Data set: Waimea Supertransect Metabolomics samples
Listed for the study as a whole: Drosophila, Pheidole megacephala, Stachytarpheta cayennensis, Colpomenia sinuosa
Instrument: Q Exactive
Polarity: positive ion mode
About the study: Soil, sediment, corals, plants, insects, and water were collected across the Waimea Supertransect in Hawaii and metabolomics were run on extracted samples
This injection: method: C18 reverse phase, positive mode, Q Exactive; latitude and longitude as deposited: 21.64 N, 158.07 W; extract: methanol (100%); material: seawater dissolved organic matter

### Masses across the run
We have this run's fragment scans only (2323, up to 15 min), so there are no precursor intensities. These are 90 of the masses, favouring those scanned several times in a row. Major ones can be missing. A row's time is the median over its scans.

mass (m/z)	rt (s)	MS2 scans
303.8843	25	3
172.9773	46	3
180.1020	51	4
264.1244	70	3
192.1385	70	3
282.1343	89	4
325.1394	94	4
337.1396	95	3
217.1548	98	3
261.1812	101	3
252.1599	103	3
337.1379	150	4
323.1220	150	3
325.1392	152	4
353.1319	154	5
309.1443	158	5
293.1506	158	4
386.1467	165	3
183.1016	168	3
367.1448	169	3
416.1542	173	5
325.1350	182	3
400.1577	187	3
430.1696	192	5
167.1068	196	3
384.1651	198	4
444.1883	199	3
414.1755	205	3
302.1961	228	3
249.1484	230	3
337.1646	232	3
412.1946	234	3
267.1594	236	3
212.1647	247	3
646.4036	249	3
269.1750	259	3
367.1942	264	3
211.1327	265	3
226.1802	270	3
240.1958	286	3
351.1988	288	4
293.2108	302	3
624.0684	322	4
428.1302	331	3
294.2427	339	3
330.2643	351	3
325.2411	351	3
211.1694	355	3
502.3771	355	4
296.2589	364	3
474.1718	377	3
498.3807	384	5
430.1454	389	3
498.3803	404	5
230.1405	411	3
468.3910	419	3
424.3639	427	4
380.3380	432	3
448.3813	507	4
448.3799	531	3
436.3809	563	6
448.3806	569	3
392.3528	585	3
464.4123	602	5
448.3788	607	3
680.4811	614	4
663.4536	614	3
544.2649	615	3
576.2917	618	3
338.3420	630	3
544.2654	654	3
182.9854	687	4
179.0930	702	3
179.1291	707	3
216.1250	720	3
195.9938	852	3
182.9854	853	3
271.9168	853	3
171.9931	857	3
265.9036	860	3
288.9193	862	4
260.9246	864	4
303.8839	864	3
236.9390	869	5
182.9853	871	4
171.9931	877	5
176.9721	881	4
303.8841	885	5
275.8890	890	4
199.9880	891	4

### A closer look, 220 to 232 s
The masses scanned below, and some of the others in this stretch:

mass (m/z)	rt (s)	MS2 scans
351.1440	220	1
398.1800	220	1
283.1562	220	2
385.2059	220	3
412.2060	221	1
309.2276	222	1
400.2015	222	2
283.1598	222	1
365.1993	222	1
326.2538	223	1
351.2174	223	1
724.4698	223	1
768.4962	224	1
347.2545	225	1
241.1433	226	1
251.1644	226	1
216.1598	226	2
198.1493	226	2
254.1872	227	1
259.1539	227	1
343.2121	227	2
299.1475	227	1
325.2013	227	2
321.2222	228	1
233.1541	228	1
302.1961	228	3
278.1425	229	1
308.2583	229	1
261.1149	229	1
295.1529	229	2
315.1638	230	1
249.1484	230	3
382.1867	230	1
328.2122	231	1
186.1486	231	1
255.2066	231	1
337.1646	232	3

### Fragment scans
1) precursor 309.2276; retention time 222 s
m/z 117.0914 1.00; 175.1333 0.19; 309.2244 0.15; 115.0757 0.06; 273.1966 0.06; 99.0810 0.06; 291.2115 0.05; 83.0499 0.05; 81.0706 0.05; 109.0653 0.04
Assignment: C15H33O6+; most likely C15H32O6 as [M+H]+. No structure assigned. Estimated probability 0.94. Class: Organooxygen compounds.
Ranked candidates for C15H32O6 [M+H]+: PPG (5), CC(O)COC(C)COC(C)COC(C)COC(C)CO 19%; OCCCOCCCOCCCOCCCOCCCO 10%; CC(O)COCC(C)OC(C)COCC(C)OC(C)CO 8%; CC(O)COC(C)COCC(C)OCC(C)OCC(C)O 5%; CC(O)COCC(C)OCC(C)OCC(C)OCC(C)O (in silico) 3%; something else 55%
Assigned peaks: 81.0706: C6H9+; 83.0499: C5H7O+; 99.0810: C6H11O+; 109.0653: C7H9O+; 115.0757: C6H11O2+; 117.0914: C6H13O2+; 175.1333: C9H19O3+

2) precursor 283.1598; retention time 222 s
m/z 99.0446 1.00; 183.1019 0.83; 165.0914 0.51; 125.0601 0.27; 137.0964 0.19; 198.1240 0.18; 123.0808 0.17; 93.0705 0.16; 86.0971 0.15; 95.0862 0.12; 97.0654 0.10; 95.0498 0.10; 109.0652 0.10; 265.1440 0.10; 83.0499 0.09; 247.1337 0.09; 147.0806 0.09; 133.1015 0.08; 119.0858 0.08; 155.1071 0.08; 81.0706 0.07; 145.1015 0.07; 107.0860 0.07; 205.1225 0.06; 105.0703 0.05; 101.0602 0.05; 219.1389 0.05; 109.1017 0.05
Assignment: Fragments with one fitting formula: 86.0971 C5H12N+, 83.0499 C5H7O+, 81.0706 C6H9+. Commonly read as 86.0971 (leucine or isoleucine immonium), though other structures fit. No confident formula. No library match.

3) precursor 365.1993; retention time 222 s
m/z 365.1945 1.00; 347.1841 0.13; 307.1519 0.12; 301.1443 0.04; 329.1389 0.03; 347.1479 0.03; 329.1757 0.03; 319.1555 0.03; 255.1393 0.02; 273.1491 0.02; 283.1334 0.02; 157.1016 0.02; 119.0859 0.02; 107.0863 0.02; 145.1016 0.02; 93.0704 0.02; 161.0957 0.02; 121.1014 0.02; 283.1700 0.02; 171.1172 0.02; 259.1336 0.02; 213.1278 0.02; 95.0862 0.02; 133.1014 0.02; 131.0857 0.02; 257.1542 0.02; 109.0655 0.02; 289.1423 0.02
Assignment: Fragments with one fitting formula: 171.1172 C13H15+, 157.1016 C12H13+, 145.1016 C11H13+, 133.1014 C10H13+, 131.0857 C10H11+, 121.1014 C9H13+, 119.0859 C9H11+, 109.0655 C7H9O+, 107.0863 C8H11+, 95.0862 C7H11+, 93.0704 C7H9+. No confident formula. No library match.

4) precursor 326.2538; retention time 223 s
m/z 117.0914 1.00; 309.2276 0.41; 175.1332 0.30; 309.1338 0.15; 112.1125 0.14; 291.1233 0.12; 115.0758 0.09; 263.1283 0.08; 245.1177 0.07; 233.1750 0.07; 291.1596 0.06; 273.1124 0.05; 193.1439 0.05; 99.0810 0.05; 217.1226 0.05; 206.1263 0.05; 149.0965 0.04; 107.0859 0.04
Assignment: Comes out with scan 1, and the two masses fit one molecule, C15H32O6, as [M+H]+ there and [M+NH4]+ here. The ion is then C15H36NO6+.
Assigned peaks: 99.0810: C6H11O+; 107.0859: C8H11+; 115.0758: C6H11O2+; 117.0914: C6H13O2+; 149.0965: C10H13O+; 175.1332: C9H19O3+; 193.1439: C9H21O4+; 233.1750: C12H25O4+; 309.2276: C15H33O6+

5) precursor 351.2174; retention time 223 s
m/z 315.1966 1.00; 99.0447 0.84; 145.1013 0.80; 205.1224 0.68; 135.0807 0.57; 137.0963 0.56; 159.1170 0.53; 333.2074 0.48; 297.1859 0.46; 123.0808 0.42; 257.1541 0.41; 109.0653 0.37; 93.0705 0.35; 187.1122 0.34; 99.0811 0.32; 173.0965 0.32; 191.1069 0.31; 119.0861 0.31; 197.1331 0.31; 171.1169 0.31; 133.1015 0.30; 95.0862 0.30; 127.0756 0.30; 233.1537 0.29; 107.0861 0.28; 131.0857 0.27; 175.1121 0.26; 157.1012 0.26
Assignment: The ion is C20H31O5+. Estimated probability 1.00.
Assigned peaks: 93.0705: C7H9+; 95.0862: C7H11+; 99.0447: C5H7O2+; 99.0811: C6H11O+; 107.0861: C8H11+; 109.0653: C7H9O+; 119.0861: C9H11+; 123.0808: C8H11O+; 127.0756: C7H11O2+; 131.0857: C10H11+; 133.1015: C10H13+; 135.0807: C9H11O+; 137.0963: C9H13O+; 145.1013: C11H13+; 157.1012: C12H13+; 159.1170: C12H15+; 171.1169: C13H15+; 173.0965: C12H13O+; 175.1121: C12H15O+; 187.1122: C13H15O+; 191.1069: C12H15O2+; 205.1224: C13H17O2+; 233.1537: C15H21O2+; 257.1541: C17H21O2+; 297.1859: C20H25O2+; 315.1966: C20H27O3+; 333.2074: C20H29O4+

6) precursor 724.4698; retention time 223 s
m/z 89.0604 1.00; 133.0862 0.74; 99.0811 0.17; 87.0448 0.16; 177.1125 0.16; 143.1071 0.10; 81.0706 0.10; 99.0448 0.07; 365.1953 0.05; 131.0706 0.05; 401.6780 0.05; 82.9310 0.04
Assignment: C32H70NO16+; most likely C32H66O16 as [M+NH4]+. No structure assigned. Estimated probability 0.78. Class: Organooxygen compounds.
Assigned peaks: 81.0706: C6H9+; 87.0448: C4H7O2+; 89.0604: C4H9O2+; 99.0448: C5H7O2+; 99.0811: C6H11O+; 131.0706: C6H11O3+; 133.0862: C6H13O3+; 143.1071: C8H15O2+; 177.1125: C8H17O4+

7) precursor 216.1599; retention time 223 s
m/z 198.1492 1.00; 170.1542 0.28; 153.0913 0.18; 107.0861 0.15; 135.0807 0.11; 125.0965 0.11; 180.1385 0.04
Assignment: C11H22NO3+; most likely C11H21NO3 as [M+H]+. No structure assigned. Estimated probability 0.80.
Ranked candidates for C11H21NO3 [M+H]+: CN(C)C(=O)CCCCCCCC(=O)O (in silico) 19%; something else 81%
Assigned peaks: 107.0861: C8H11+; 125.0965: C8H13O+; 135.0807: C9H11O+; 153.0913: C9H13O2+; 170.1542: C10H20NO+; 180.1385: C11H18NO+; 198.1492: C11H20NO2+

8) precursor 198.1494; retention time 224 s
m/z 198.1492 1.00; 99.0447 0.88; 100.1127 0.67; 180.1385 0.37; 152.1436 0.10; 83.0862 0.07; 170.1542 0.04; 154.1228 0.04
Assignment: Elutes with scan 7, and the two masses fit one molecule, C11H21NO3, as [M+H]+ there and [M+H-H2O]+ here. That would make the ion C11H20NO2+.
Assigned peaks: 83.0862: C6H11+; 99.0447: C5H7O2+; 100.1127: C6H14N+; 152.1436: C10H18N+; 154.1228: C9H16NO+; 170.1542: C10H20NO+; 180.1385: C11H18NO+; 198.1492: C11H20NO2+ precursor

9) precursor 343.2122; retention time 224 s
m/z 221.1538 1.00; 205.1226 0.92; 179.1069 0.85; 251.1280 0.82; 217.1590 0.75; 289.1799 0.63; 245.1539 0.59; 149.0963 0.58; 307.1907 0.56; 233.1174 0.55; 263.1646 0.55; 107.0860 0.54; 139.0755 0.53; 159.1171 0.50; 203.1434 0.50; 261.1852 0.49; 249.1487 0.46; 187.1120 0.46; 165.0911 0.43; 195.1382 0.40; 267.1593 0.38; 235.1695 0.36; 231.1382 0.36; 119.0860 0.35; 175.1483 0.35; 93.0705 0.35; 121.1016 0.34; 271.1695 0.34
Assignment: C18H31O6+; most likely C18H30O6 as [M+H]+. No structure assigned. Estimated probability 0.91.
Assigned peaks: 93.0705: C7H9+; 107.0860: C8H11+; 119.0860: C9H11+; 121.1016: C9H13+; 139.0755: C8H11O2+; 149.0963: C10H13O+; 159.1171: C12H15+; 165.0911: C10H13O2+; 175.1483: C13H19+; 179.1069: C11H15O2+; 187.1120: C13H15O+; 195.1382: C12H19O2+; 217.1590: C15H21O+; 221.1538: C14H21O2+; 231.1382: C15H19O2+; 235.1695: C15H23O2+; 245.1539: C16H21O2+; 249.1487: C15H21O3+; 261.1852: C17H25O2+; 263.1646: C16H23O3+; 267.1593: C15H23O4+; 271.1695: C18H23O2+; 307.1907: C18H27O4+

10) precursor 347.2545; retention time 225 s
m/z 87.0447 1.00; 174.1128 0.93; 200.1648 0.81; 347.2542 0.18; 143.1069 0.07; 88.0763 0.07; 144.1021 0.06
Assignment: Candidate ion formulas, none certain: C17H35N2O5+ 0.52. If right, neutral C17H34N2O5, [M+H]+. Under C17H35N2O5+: fragment formulas: 200.1648 C11H22NO2+, 174.1128 C8H16NO3+, 144.1021 C7H14NO2+, 143.1069 C8H15O2+, 88.0763 C4H10NO+, 87.0447 C4H7O2+. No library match.

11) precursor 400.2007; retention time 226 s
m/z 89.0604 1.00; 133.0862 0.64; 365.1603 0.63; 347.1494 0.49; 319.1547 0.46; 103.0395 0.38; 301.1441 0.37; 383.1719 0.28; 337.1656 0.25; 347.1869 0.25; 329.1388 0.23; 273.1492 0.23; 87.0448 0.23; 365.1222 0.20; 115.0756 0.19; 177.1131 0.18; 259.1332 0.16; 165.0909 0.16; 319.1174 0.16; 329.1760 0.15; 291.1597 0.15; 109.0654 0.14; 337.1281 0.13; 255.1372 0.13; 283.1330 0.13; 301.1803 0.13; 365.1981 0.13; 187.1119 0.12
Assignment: Fragments with one fitting formula: 115.0756 C6H11O2+, 109.0654 C7H9O+, 103.0395 C4H7O3+, 89.0604 C4H9O2+, 87.0448 C4H7O2+. Commonly read as 89.0604 (polyethylene glycol unit), though other structures fit. No confident formula. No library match.

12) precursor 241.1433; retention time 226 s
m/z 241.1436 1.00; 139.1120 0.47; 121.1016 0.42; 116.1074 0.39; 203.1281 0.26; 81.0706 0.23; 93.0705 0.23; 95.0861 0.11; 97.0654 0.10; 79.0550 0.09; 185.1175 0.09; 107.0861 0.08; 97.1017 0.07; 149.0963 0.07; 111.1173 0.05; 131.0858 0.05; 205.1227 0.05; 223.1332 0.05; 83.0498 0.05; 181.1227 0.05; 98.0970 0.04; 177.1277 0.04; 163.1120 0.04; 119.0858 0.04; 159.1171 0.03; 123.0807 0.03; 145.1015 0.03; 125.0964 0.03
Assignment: The ion is C13H21O4+. Estimated probability 0.99.
Assigned peaks: 79.0550: C6H7+; 81.0706: C6H9+; 83.0498: C5H7O+; 93.0705: C7H9+; 95.0861: C7H11+; 97.0654: C6H9O+; 97.1017: C7H13+; 107.0861: C8H11+; 111.1173: C8H15+; 119.0858: C9H11+; 121.1016: C9H13+; 123.0807: C8H11O+; 125.0964: C8H13O+; 131.0858: C10H11+; 139.1120: C9H15O+; 145.1015: C11H13+; 149.0963: C10H13O+; 159.1171: C12H15+; 163.1120: C11H15O+; 177.1277: C12H17O+; 181.1227: C11H17O2+; 185.1175: C10H17O3+; 203.1281: C10H19O4+; 205.1227: C13H17O2+; 223.1332: C13H19O3+; 241.1436: C13H21O4+ precursor

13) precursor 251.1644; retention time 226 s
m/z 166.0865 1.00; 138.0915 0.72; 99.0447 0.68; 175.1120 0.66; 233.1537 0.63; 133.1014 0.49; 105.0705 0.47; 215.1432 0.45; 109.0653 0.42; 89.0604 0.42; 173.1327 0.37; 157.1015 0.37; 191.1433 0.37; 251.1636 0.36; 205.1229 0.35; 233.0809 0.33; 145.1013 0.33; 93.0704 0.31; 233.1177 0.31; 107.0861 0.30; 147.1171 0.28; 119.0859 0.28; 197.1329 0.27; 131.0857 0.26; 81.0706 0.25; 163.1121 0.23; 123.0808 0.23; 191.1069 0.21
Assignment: The ion is C15H23O3+. Another ion of the same compound would help confirm this. Estimated probability 0.95.
Assigned peaks: 81.0706: C6H9+; 93.0704: C7H9+; 99.0447: C5H7O2+; 105.0705: C8H9+; 107.0861: C8H11+; 109.0653: C7H9O+; 119.0859: C9H11+; 123.0808: C8H11O+; 131.0857: C10H11+; 133.1014: C10H13+; 145.1013: C11H13+; 147.1171: C11H15+; 157.1015: C12H13+; 163.1121: C11H15O+; 173.1327: C13H17+; 175.1120: C12H15O+; 191.1069: C12H15O2+; 191.1433: C13H19O+; 197.1329: C15H17+; 205.1229: C13H17O2+; 215.1432: C15H19O+; 251.1636: C15H23O3+ precursor

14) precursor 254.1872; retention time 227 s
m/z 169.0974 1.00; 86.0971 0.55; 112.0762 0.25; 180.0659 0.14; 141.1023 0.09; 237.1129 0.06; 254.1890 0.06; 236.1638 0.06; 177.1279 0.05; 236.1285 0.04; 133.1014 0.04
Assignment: Best ion formula, uncertain: C13H24N3O2+. This spectrum alone may not be enough to confirm it. Estimated probability 0.53.
Assigned peaks: 86.0971: C5H12N+; 112.0762: C6H10NO+; 133.1014: C10H13+; 141.1023: C7H13N2O+; 169.0974: C8H13N2O2+; 177.1279: C12H17O+; 254.1890: C13H24N3O2+ precursor

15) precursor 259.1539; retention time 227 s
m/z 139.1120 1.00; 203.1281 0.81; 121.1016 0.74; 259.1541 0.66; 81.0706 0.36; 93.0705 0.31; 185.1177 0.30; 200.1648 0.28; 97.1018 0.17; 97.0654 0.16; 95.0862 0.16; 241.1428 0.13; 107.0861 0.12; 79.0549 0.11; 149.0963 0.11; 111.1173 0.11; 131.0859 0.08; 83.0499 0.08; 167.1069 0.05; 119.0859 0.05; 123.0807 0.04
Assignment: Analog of 10-Methoxy-10-oxodecanoic acid (COC(=O)CCCCCCCCC(=O)O); mass difference +42.0106, +C2H2O. 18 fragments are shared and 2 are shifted. That gives C13H22O5 ([M+H]+). Treat the relationship as a lead only.
Assigned peaks: 79.0549: C6H7+; 81.0706: C6H9+; 83.0499: C5H7O+; 93.0705: C7H9+; 95.0862: C7H11+; 97.0654: C6H9O+; 97.1018: C7H13+; 107.0861: C8H11+; 111.1173: C8H15+; 119.0859: C9H11+; 121.1016: C9H13+; 123.0807: C8H11O+; 131.0859: C10H11+; 139.1120: C9H15O+; 149.0963: C10H13O+; 167.1069: C10H15O2+; 185.1177: C10H17O3+; 203.1281: C10H19O4+; 259.1541: C13H23O5+ precursor

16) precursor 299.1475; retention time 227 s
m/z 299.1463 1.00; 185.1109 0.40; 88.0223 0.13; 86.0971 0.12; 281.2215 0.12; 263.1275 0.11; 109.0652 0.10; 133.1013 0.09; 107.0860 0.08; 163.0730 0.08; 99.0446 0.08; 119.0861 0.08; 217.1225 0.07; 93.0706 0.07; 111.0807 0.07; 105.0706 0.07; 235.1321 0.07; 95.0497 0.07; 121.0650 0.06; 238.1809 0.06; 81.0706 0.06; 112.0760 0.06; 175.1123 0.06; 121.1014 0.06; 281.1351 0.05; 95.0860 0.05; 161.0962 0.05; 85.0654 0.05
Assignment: Losses from the precursor: 2 H2O to 263.1275, CH2O2 + H2O to 235.1321. Fragments with one fitting formula: 133.1013 C10H13+, 121.1014 C9H13+, 121.0650 C8H9O+, 119.0861 C9H11+, 112.0760 C6H10NO+, 111.0807 C7H11O+, 109.0652 C7H9O+, 107.0860 C8H11+, 105.0706 C8H9+, 99.0446 C5H7O2+, 95.0860 C7H11+, 95.0497 C6H7O+, 93.0706 C7H9+, 86.0971 C5H12N+, 85.0654 C5H9O+, 81.0706 C6H9+. Commonly read as 86.0971 (leucine or isoleucine immonium), though other structures fit. No confident formula. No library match.

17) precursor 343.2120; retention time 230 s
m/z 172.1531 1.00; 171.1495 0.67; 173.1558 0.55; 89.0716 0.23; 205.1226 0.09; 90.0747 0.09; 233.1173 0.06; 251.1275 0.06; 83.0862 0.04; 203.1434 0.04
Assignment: The ion is C18H31O6+. A better scan would help confirm this. Much of the strong signal is not assigned to this ion.

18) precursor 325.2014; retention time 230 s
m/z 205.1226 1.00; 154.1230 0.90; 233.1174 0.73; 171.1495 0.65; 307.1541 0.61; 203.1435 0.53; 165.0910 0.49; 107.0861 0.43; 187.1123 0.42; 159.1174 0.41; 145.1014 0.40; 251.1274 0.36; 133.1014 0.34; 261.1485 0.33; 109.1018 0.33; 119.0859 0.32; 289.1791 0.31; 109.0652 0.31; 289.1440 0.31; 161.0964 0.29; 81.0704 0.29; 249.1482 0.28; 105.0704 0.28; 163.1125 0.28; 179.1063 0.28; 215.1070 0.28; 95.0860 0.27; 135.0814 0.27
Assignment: Appears at about the same time as scan 9, and the two masses fit one molecule, C18H30O6, as [M+H]+ there and [M+H-H2O]+ here. So this ion is probably C18H29O5+.
Assigned peaks: 81.0704: C6H9+; 95.0860: C7H11+; 105.0704: C8H9+; 107.0861: C8H11+; 109.0652: C7H9O+; 109.1018: C8H13+; 119.0859: C9H11+; 133.1014: C10H13+; 135.0814: C9H11O+; 145.1014: C11H13+; 159.1174: C12H15+; 161.0964: C11H13O+; 163.1125: C11H15O+; 165.0910: C10H13O2+; 203.1435: C14H19O+; 205.1226: C13H17O2+

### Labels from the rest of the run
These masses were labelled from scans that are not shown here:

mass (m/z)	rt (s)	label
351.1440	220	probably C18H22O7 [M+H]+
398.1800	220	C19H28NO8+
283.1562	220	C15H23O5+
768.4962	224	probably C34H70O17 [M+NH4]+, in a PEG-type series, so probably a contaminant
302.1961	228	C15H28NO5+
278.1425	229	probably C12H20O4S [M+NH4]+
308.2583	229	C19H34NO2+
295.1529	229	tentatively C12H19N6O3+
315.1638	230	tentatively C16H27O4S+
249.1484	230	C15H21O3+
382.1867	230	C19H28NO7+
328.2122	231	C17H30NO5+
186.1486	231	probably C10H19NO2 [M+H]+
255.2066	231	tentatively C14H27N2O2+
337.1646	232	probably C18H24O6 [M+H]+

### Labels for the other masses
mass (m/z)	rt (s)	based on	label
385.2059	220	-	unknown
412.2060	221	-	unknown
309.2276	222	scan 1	probably C15H32O6 [M+H]+
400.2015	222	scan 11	unknown
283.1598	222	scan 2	unknown
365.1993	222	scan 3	unknown
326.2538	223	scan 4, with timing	probably [M+NH4]+ of the molecule that gives 309.2276 (C15H32O6)
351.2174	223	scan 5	C20H31O5+
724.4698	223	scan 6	probably C32H66O16 [M+NH4]+, in a PEG-type series, so probably a contaminant
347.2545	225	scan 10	unknown
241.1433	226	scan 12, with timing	probably [M+H-H2O]+ of the molecule that gives 259.1539 (C13H22O5)
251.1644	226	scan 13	probably C15H23O3+
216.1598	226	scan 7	probably C11H21NO3 [M+H]+
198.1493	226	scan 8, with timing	probably [M+H-H2O]+ of the molecule that gives 216.1598 (C11H21NO3)
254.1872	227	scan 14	tentatively C13H24N3O2+
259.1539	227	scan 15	probably C13H22O5 [M+H]+
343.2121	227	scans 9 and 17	probably C18H30O6 [M+H]+
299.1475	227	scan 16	unknown
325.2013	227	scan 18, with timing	probably [M+H-H2O]+ of the molecule that gives 343.2121 (C18H30O6)
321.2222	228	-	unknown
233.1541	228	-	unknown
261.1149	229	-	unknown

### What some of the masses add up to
- At 222 s, 2 masses probably come from one molecule, C15H32O6: 309.2276 [M+H]+ and 326.2538 [M+NH4]+.
- At 226 s, 2 masses probably come from one molecule, C11H21NO3: 216.1598 [M+H]+ and 198.1493 [M+H-H2O]+.
- At 227 s, 2 masses probably come from one molecule, C13H22O5: 259.1539 [M+H]+ and 241.1433 [M+H-H2O]+.
- At 227 s, 2 masses probably come from one molecule, C18H30O6: 343.2121 [M+H]+ and 325.2013 [M+H-H2O]+.